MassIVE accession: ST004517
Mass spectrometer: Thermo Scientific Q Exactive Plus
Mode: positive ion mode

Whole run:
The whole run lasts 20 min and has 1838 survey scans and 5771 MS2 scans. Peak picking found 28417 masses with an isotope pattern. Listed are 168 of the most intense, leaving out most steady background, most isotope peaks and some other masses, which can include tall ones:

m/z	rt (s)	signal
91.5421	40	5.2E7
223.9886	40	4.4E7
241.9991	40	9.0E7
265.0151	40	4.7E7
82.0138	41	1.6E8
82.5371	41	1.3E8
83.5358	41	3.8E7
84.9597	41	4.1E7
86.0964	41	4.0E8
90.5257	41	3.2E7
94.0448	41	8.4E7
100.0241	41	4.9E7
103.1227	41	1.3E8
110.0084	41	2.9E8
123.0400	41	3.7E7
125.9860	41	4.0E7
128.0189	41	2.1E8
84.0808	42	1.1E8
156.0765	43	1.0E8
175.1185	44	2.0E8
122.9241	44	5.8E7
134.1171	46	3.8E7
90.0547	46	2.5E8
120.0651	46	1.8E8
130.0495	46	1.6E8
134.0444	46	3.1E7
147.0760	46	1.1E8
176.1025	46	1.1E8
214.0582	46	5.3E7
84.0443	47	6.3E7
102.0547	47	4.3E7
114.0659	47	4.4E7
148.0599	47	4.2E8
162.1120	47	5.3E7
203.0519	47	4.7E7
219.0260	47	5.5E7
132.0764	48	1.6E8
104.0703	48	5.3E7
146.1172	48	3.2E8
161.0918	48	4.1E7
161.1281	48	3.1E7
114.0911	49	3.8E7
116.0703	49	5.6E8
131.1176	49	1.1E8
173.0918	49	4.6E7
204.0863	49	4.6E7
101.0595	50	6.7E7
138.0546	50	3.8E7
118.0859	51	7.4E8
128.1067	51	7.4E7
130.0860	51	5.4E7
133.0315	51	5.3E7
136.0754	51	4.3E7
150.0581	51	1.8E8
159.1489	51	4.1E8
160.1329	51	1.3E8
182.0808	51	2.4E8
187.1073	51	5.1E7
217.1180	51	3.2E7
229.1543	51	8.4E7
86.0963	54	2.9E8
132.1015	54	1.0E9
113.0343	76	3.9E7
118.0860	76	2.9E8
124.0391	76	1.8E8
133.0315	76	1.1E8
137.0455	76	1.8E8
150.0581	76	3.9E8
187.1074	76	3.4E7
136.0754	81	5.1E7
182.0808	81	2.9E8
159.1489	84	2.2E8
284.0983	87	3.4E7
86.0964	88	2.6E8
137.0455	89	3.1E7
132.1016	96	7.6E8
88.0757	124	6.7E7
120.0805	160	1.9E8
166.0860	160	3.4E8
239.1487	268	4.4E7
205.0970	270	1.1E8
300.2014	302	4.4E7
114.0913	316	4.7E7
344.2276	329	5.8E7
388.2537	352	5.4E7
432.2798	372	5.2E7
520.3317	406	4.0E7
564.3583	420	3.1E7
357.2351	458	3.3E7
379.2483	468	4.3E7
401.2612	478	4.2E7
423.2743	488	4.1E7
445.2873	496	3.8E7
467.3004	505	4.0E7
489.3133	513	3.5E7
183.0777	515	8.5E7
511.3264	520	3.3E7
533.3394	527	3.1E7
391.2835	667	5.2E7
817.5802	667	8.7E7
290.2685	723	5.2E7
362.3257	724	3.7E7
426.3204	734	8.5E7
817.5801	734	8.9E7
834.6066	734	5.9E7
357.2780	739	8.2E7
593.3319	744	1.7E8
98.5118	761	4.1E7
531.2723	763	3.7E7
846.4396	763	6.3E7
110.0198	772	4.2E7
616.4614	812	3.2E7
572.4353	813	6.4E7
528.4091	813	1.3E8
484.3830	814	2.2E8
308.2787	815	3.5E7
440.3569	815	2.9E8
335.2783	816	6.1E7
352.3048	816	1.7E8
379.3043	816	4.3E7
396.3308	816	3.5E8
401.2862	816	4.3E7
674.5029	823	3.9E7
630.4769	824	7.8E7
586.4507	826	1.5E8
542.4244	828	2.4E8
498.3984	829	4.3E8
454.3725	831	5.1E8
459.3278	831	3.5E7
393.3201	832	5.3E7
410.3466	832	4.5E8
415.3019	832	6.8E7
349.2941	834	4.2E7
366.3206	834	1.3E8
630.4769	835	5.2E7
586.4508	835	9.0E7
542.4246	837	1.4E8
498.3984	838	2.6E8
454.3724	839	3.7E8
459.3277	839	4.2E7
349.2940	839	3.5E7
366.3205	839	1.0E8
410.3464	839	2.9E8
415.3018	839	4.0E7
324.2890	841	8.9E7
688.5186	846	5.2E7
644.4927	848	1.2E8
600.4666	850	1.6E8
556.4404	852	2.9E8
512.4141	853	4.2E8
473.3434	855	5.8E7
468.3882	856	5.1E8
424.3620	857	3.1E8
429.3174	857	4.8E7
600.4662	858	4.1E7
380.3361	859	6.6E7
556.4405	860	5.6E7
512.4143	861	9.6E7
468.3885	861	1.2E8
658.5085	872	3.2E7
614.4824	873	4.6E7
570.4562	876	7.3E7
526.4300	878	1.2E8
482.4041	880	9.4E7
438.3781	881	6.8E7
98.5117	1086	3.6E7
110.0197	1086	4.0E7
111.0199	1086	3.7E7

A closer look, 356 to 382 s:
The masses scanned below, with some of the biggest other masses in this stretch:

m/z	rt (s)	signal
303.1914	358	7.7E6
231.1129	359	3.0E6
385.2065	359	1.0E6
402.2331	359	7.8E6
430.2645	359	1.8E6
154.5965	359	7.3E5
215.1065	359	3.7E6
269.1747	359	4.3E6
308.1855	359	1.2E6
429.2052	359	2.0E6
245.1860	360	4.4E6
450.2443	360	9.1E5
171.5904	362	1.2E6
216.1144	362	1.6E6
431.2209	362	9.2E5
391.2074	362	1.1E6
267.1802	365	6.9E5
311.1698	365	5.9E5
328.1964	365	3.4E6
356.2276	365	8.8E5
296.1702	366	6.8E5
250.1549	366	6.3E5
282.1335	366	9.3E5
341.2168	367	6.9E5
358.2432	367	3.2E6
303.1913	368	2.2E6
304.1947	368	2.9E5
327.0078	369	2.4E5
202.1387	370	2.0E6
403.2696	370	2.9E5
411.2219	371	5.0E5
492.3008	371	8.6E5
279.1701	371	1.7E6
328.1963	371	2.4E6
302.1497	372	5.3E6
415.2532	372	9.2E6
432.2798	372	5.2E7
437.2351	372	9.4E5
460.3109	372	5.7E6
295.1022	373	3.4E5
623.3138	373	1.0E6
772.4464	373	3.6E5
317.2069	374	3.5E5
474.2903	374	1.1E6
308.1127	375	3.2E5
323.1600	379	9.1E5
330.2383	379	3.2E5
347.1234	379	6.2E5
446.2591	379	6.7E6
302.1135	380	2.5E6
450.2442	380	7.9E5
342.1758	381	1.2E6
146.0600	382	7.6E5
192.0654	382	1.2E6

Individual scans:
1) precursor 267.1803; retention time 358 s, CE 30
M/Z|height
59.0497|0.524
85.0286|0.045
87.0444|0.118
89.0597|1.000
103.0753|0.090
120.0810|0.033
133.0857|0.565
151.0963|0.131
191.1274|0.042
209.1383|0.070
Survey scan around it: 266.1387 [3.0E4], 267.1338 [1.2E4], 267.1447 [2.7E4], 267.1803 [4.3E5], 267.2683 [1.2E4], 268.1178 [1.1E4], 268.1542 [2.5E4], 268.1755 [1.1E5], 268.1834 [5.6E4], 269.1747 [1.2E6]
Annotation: C12H27O6+; most likely C12H26O6 as [M+H]+. No structure assigned.
Fragment ions:
59.0497 C3H7O+
85.0286 C4H5O2+
87.0444 C4H7O2+
89.0597 C4H9O2+ loss of C8H18O4
103.0753 C5H11O2+ loss of C7H16O4
133.0857 C6H13O3+ loss of C6H14O3
151.0963 C6H15O4+ loss of C6H12O2
191.1274 C9H19O4+ loss of C3H8O2
209.1383 C9H21O5+ loss of C3H6O
Chance of each structure for C12H26O6 [M+H]+:
CC(O)COCCOCCOCCOCC(C)O 0.08
CC(CO)OCCOCCOCCOC(C)CO 0.05
OCCCOCCOCCOCCOCCCO 0.05
CC(CO)OCC(C)OCCOCCOCCO (in silico) 0.04
CC(O)COC(C)COCCOCCOCCO (in silico) 0.03
not listed 0.75

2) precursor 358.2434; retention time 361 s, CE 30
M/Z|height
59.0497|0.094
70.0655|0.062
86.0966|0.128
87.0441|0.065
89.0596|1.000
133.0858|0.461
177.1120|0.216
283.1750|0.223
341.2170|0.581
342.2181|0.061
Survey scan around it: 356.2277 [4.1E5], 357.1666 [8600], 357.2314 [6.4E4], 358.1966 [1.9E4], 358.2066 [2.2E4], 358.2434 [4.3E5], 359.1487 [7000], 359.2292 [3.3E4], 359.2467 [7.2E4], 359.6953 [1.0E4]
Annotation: C15H36NO8+; most likely C15H32O8 as [M+NH4]+. No structure assigned.
Fragment ions:
59.0497 C3H7O+
87.0441 C4H7O2+
89.0596 C4H9O2+
133.0858 C6H13O3+
177.1120 C8H17O4+
283.1750 C12H27O7+ loss of C3H9NO
341.2170 C15H33O8+ loss of NH3

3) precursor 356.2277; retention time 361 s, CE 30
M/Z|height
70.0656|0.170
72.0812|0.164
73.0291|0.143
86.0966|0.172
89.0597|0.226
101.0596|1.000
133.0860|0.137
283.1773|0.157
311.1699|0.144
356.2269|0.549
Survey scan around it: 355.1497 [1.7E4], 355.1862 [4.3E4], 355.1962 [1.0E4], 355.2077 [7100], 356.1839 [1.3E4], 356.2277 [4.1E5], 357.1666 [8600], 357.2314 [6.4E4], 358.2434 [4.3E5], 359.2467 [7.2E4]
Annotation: C15H34NO8+; most likely C15H30O8 as [M+NH4]+. No structure assigned.
Fragment ions:
73.0291 C3H5O2+
89.0597 C4H9O2+
101.0596 C5H9O2+
133.0860 C6H13O3+
283.1773 C15H25NO4+•
311.1699 C13H27O8+ loss of C2H7N
356.2269 C15H34NO8+ precursor
Chance of each structure for C15H30O8 [M+NH4]+:
CCOC(=O)CCOCCOCCOCCOCCOCCO 0.09
CCC(=O)OCCOCCOCCOCCOCCOCCO (in silico) 0.09
O=CCCOCCOCCOCCOCCOCCOCCO (in silico) 0.04
not listed 0.78

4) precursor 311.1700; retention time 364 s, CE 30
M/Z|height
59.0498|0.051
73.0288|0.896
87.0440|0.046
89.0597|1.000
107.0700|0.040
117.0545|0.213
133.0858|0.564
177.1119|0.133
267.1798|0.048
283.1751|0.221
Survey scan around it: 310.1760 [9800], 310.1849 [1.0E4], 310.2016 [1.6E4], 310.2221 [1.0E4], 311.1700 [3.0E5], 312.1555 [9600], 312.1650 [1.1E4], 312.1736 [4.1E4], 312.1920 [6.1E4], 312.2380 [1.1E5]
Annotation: Elutes with scan 3, whose fragments include this mass, so it may be a piece broken off in the ion source. From this scan alone: [M+H]+ of C13H26O8; best candidate, uncertain: O=COCCOCCOCCOCCOCCOCCO.
Fragment ions:
59.0498 C3H7O+
73.0288 C3H5O2+
87.0440 C4H7O2+
89.0597 C4H9O2+
107.0700 C4H11O3+
117.0545 C5H9O3+ loss of C8H18O5
133.0858 C6H13O3+ loss of C7H14O5
177.1119 C8H17O4+ loss of C5H10O4
267.1798 C12H27O6+ loss of CO2
283.1751 C12H27O7+ loss of CO
Chance of each structure for C13H26O8 [M+H]+:
O=COCCOCCOCCOCCOCCOCCO 0.70
O=C(O)CCOCCOCCOCCOCCOCCO 0.03
not listed 0.27

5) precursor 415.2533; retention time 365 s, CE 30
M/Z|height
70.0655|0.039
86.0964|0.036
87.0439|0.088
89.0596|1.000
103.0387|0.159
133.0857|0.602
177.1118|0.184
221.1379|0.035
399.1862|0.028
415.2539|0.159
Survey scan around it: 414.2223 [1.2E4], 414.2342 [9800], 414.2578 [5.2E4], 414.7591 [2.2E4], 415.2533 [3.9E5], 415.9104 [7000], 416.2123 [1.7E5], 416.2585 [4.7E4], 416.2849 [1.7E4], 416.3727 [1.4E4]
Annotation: C18H38O10, [M+H]+: Nonaethylene glycol or an isomer (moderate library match). OCCOCCOCCOCCOCCOCCOCCOCCOCCO.
Fragment ions:
87.0439 C4H7O2+
89.0596 C4H9O2+
133.0857 C6H13O3+
177.1118 C8H17O4+
221.1379 C10H21O5+ loss of C8H18O5
415.2539 C18H39O10+ precursor

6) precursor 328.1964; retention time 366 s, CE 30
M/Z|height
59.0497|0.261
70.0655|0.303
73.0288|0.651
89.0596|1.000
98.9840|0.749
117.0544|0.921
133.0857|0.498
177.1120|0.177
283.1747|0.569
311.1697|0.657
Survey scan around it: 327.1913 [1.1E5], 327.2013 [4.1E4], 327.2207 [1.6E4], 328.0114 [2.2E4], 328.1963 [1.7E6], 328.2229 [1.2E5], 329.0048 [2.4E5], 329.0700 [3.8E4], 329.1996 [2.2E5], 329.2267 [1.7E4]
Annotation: Elutes with scan 4, and together they fit one molecule, C13H26O8, as [M+H]+ there and [M+NH4]+ here. That would make the ion C13H30NO8+.
Fragment ions:
59.0497 C3H7O+
73.0288 C3H5O2+
89.0596 C4H9O2+
117.0544 C5H9O3+
133.0857 C6H13O3+ loss of C7H17NO5
177.1120 C8H17O4+ loss of C5H13NO4
283.1747 C12H27O7+ loss of CH3NO
311.1697 C13H27O8+ loss of NH3

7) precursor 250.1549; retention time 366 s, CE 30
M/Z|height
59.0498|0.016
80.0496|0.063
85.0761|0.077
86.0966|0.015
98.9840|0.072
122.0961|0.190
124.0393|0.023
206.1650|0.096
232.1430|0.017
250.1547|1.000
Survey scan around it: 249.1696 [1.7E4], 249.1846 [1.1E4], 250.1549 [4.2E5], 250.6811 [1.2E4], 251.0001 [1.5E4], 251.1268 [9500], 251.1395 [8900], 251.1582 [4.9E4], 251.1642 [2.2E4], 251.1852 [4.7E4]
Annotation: Formula only (level 4): C13H19N3O2, [M+H]+.
Fragment ions:
59.0498 C3H7O+ loss of C10H13N3O
80.0496 C5H6N+ loss of C8H14N2O2
85.0761 C4H9N2+ loss of C9H11NO2
86.0966 C5H12N+ loss of C8H8N2O2
122.0961 C8H12N+ loss of C5H8N2O2
124.0393 C6H6NO2+ loss of C7H14N2
206.1650 C12H20N3+ loss of CO2
250.1547 C13H20N3O2+ precursor

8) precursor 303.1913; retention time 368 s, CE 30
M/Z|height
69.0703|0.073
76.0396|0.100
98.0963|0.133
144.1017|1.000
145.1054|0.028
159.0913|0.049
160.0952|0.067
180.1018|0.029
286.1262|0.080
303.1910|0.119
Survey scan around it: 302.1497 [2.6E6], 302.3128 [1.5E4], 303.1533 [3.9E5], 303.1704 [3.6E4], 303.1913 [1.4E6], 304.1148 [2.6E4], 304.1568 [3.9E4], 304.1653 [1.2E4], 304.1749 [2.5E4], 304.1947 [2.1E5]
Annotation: C14H27N2O5+; most likely C14H26N2O5 as [M+H]+. No structure assigned.
Fragment ions:
69.0703 C5H9+
76.0396 C2H6NO2+
98.0963 C6H12N+
144.1017 C7H14NO2+ loss of C7H13NO3
159.0913 C10H11N2+
303.1910 C14H27N2O5+ precursor

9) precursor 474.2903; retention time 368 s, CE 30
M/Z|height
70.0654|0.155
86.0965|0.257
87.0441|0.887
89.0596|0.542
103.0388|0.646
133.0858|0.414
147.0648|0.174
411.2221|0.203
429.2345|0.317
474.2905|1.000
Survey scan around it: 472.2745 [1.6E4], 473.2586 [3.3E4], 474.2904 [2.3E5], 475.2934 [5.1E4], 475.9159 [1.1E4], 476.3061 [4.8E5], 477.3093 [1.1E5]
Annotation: The ion is C20H44NO11+.
Fragment ions:
87.0441 C4H7O2+
89.0596 C4H9O2+
103.0388 C4H7O3+
133.0858 C6H13O3+
147.0648 C6H11O4+
411.2221 C18H35O10+
474.2905 C20H44NO11+ precursor

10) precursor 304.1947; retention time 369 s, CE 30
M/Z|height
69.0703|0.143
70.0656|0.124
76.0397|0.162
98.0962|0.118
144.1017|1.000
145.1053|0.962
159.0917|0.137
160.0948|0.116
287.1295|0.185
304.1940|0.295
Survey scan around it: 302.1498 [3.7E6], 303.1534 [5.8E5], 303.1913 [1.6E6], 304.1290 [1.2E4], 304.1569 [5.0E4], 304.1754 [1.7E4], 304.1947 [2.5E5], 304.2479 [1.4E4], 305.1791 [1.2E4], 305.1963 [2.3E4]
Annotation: C14H27N2O5+; most likely C14H26N2O5 as [M+H]+. No structure assigned. What was isolated is the M+1 isotope of that ion.

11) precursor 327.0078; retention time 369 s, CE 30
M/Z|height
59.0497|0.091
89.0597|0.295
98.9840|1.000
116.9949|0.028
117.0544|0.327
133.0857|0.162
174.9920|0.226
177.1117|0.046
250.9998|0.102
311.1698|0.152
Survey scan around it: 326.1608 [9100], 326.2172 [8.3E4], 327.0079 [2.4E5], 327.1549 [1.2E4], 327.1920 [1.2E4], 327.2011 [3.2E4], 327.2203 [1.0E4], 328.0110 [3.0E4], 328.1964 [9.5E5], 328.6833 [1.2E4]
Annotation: C9H19Cl3O4P+; most likely C9H18Cl3O4P as [M+H]+. No structure assigned.
Fragment ions:
59.0497 C3H7O+

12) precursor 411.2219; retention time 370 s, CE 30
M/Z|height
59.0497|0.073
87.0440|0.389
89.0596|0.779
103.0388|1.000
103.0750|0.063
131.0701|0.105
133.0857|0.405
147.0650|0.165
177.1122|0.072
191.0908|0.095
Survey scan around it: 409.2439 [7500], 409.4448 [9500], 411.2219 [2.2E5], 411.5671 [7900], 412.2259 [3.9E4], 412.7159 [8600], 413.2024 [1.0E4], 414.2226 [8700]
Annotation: C18H35O10+; most likely C18H34O10 as [M+H]+. No structure assigned.
Fragment ions:
59.0497 C3H7O+
87.0440 C4H7O2+
89.0596 C4H9O2+
103.0388 C4H7O3+
103.0750 C5H11O2+
131.0701 C6H11O3+
133.0857 C6H13O3+
147.0650 C6H11O4+
177.1122 C8H17O4+
191.0908 C8H15O5+
Chance of each structure for C18H34O10 [M+H]+:
O=C1COCCOCCOCCOCCOCCOCCOCCOCCO1 (in silico) 0.15
not listed 0.85

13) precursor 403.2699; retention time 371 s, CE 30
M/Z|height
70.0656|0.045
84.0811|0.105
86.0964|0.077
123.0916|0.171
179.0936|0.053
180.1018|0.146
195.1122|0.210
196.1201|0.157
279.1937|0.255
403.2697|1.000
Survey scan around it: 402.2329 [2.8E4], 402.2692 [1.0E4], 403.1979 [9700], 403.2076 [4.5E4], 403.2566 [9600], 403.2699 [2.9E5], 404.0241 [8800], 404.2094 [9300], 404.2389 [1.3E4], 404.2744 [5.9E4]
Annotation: Level 4: C22H34N4O3 | [M+H]+.
Fragment ions:
70.0656 C4H8N+
84.0811 C5H10N+
86.0964 C5H12N+
123.0916 C7H11N2+
179.0936 C10H13NO2+•
180.1018 C10H14NO2+
195.1122 C10H15N2O2+
196.1201 C10H16N2O2+•
279.1937 C15H25N3O2+•
403.2697 C22H35N4O3+ precursor

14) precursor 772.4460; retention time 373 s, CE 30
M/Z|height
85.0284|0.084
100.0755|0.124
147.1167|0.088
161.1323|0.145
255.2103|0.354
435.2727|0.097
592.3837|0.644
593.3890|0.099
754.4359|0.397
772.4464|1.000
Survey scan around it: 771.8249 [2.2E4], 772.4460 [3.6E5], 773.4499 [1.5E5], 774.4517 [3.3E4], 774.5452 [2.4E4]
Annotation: C39H66NO14+; most likely C39H65NO14 as [M+H]+. No structure assigned.
Fragment ions:
85.0284 C4H5O2+
100.0755 C5H10NO+
147.1167 C11H15+
161.1323 C12H17+
255.2103 C19H27+
435.2727 C25H39O6+
592.3837 C33H54NO8+ loss of C6H12O6
754.4359 C39H64NO13+ loss of H2O
772.4464 C39H66NO14+ precursor

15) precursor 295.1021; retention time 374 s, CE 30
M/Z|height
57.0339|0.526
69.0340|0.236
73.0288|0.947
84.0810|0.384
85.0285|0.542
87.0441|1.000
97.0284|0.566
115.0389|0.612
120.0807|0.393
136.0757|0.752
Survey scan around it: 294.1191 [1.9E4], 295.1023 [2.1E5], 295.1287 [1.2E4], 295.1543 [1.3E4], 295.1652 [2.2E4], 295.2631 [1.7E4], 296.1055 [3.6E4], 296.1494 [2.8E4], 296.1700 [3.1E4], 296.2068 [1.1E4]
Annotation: Losses from the precursor: C6H12O6 to 115.0389. Fragments with one fitting formula: 136.0757 C8H10NO+, 115.0389 C5H7O3+, 97.0284 C5H5O2+, 87.0441 C4H7O2+, 85.0285 C4H5O2+, 84.0810 C5H10N+, 73.0288 C3H5O2+, 69.0340 C4H5O+, 57.0339 C3H5O+. Often a marker: 136.0757 (tyrosine immonium), 84.0810 (lysine or pipecolate immonium); isomers are possible. Ranked ion formulas (unconfirmed): C12H15N4O5+ 0.12.

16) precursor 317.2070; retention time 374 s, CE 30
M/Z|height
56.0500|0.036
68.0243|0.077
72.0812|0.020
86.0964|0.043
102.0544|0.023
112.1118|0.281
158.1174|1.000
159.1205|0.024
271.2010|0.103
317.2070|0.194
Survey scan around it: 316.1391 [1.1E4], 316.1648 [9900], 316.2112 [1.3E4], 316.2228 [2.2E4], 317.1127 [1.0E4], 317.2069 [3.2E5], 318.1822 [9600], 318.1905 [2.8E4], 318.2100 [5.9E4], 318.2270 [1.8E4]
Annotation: C15H29N2O5+; most likely C15H28N2O5 as [M+H]+. No structure assigned.
Fragment ions:
86.0964 C5H12N+
112.1118 C7H14N+
158.1174 C8H16NO2+ loss of C7H13NO3
271.2010 C14H27N2O3+ loss of CH2O2
317.2070 C15H29N2O5+ precursor
Chance of each structure for C15H28N2O5 [M+H]+:
CC(C)CC(NC(=O)C(C)NC(CC(C)C)C(=O)O)C(=O)O (in silico) 0.09
CCC(C)C(NC(=O)C(C)NC(CC(C)C)C(=O)O)C(=O)O (in silico) 0.04
not listed 0.87

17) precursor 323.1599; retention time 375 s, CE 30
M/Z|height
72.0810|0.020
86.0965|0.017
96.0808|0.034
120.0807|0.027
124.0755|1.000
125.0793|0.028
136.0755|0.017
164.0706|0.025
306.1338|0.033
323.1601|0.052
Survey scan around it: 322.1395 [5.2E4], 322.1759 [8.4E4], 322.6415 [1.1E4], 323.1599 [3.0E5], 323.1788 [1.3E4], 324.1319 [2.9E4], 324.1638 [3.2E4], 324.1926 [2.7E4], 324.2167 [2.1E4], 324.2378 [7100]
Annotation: The ion is C16H23N2O5+.
Fragment ions:
124.0755 C7H10NO+ loss of C9H13NO4
323.1601 C16H23N2O5+ precursor

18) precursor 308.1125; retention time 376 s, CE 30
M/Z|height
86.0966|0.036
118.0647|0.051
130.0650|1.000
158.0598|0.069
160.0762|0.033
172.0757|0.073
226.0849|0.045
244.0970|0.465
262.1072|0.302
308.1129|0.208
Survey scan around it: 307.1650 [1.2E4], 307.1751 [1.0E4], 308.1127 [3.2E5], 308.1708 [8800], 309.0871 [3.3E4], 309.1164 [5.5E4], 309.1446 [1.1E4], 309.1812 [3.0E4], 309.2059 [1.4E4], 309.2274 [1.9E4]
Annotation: C15H18NO6+; most likely C15H17NO6 as [M+H]+. No structure assigned.
Fragment ions:
118.0647 C8H8N+ loss of C7H10O6
130.0650 C9H8N+ loss of C6H10O6
158.0598 C10H8NO+ loss of C5H10O5
172.0757 C11H10NO+ loss of C4H8O5
244.0970 C14H14NO3+ loss of CH2O2 + H2O
262.1072 C14H16NO4+ loss of CH2O2
308.1129 C15H18NO6+ precursor

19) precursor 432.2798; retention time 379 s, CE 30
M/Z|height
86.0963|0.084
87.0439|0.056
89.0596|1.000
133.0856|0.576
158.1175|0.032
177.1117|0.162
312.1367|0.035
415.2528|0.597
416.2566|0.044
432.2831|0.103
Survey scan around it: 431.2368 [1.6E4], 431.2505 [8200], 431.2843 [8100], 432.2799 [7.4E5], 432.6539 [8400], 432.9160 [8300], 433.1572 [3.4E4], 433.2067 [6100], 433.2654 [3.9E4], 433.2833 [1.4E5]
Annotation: This mass peaks at the same time as that of scan 5, and the two masses fit one molecule, C18H38O10, as [M+H]+ there and [M+NH4]+ here. [M+NH4]+ of C18H38O10, probably Nonaethylene glycol, OCCOCCOCCOCCOCCOCCOCCOCCOCCO.
Fragment ions:
87.0439 C4H7O2+
89.0596 C4H9O2+ (piece *CCOCCO)
133.0856 C6H13O3+ (piece *CCOCCOCCO)
177.1117 C8H17O4+ (piece *CCOCCOCCOCCO)
415.2528 C18H39O10+ loss of NH3
432.2831 C18H42NO10+ precursor
Chance of each structure for C18H38O10 [M+NH4]+:
Nonaethylene glycol, OCCOCCOCCOCCOCCOCCOCCOCCOCCO 0.86
not listed 0.14

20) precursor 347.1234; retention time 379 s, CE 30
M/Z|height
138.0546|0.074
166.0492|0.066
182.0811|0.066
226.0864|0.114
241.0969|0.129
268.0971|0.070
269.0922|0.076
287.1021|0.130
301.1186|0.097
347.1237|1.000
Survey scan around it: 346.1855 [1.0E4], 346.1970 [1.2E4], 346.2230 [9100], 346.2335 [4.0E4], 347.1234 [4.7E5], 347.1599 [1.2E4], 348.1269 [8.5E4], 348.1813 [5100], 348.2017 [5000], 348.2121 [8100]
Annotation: C17H19N2O6+; most likely C17H18N2O6 as [M+H]+. No structure assigned.
Fragment ions:
138.0546 C7H8NO2+
166.0492 C8H8NO3+ loss of C9H11NO3
182.0811 C9H12NO3+ loss of C8H7NO3
226.0864 C14H12NO2+ loss of C3H7NO4
241.0969 C14H13N2O2+ loss of C3H6O4
268.0971 C16H14NO3+ loss of CH5NO3
269.0922 C15H13N2O3+ loss of C2H6O3
287.1021 C15H15N2O4+ loss of C2H4O2
301.1186 C16H17N2O4+ loss of CH2O2
347.1237 C17H19N2O6+ precursor

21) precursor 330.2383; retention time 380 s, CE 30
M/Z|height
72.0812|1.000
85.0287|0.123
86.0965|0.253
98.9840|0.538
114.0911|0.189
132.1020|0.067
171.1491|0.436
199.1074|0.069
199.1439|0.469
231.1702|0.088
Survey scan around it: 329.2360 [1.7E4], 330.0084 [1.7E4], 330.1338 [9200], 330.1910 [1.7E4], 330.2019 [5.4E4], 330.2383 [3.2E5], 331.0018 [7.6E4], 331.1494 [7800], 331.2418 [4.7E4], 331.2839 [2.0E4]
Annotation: C16H32N3O4+; most likely C16H31N3O4 as [M+H]+. No structure assigned.
Fragment ions:
72.0812 C4H10N+
85.0287 C4H5O2+
86.0965 C5H12N+
114.0911 C6H12NO+
132.1020 C6H14NO2+ loss of C10H18N2O2
171.1491 C9H19N2O+ loss of C7H13NO3
199.1074 C9H15N2O3+ loss of C7H17NO
199.1439 C10H19N2O2+ loss of C6H13NO2
231.1702 C11H23N2O3+ loss of C5H9NO
Chance of each structure for C16H31N3O4 [M+H]+:
Val-Val-Ile, CCC(C)C(NC(=O)C(NC(=O)C(N)C(C)C)C(C)C)C(=O)O 0.06
Val-Val-Leu, CC(C)CC(NC(=O)C(NC(=O)C(N)C(C)C)C(C)C)C(=O)O 0.04
not listed 0.90

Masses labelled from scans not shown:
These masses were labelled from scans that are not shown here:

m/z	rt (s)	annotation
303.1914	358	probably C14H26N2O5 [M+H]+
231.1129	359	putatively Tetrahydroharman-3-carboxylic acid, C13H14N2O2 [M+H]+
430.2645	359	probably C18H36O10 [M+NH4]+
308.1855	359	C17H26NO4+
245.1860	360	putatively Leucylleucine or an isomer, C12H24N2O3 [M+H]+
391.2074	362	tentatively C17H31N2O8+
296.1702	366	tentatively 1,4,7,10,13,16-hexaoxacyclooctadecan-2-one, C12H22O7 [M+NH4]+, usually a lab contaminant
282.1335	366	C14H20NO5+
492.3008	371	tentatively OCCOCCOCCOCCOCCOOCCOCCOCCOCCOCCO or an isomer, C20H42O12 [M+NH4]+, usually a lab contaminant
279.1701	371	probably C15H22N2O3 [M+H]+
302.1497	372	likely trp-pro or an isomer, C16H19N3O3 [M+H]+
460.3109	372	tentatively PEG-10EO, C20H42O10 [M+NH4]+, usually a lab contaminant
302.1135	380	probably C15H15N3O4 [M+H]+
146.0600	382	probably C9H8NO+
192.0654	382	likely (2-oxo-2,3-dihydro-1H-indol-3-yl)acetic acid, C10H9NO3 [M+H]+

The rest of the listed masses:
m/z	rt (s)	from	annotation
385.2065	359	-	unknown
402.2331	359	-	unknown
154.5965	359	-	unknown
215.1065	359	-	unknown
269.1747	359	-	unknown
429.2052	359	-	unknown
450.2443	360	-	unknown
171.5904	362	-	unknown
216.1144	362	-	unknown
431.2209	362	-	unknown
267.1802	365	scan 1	probably C12H26O6 [M+H]+
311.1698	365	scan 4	tentatively O=COCCOCCOCCOCCOCCOCCO, C13H26O8 [M+H]+, usually a lab contaminant
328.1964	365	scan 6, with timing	probably [M+NH4]+ of the molecule that gives 311.1698 (tentatively O=COCCOCCOCCOCCOCCOCCO), usually a lab contaminant
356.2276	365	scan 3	probably C15H30O8 [M+NH4]+
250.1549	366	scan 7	probably C13H19N3O2 [M+H]+
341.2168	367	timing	probably [M+H]+ of the molecule that gives 358.2432 (C15H32O8)
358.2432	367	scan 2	probably C15H32O8 [M+NH4]+
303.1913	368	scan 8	probably C14H26N2O5 [M+H]+
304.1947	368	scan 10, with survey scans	probably an isotope peak of 303.1913
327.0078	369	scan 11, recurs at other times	probably C9H18Cl3O4P [M+H]+ (perhaps background, or a peak's tail)
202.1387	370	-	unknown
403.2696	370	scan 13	probably C22H34N4O3 [M+H]+
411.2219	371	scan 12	probably C18H34O10 [M+H]+
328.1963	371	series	likely a PEG-type polymer or detergent, in a series with steps of C2H4O
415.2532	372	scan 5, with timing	probably [M+H]+ of the molecule that gives 432.2798 (likely Nonaethylene glycol), usually a lab contaminant
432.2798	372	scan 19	likely Nonaethylene glycol, C18H38O10 [M+NH4]+, usually a lab contaminant
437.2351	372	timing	probably [M+Na]+ of the molecule that gives 432.2798 (likely Nonaethylene glycol), usually a lab contaminant
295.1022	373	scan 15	unknown
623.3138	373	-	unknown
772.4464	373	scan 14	probably C39H65NO14 [M+H]+
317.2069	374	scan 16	probably C15H28N2O5 [M+H]+
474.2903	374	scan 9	C20H44NO11+
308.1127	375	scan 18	probably C15H17NO6 [M+H]+
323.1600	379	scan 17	C16H23N2O5+
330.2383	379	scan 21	probably C16H31N3O4 [M+H]+
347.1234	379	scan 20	probably C17H18N2O6 [M+H]+
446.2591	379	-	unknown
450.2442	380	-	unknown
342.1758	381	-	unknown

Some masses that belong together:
- At 365 s, 2 masses probably come from one molecule, tentatively O=COCCOCCOCCOCCOCCOCCO (C13H26O8), usually a lab contaminant: 311.1698 [M+H]+ and 328.1964 [M+NH4]+.
- At 367 s, 2 masses probably come from one molecule, C15H32O8: 358.2432 [M+NH4]+ and 341.2168 [M+H]+.
- At 372 s, 3 masses probably come from one molecule, likely Nonaethylene glycol (C18H38O10), usually a lab contaminant: 432.2798 [M+NH4]+, 415.2532 [M+H]+ and 437.2351 [M+Na]+.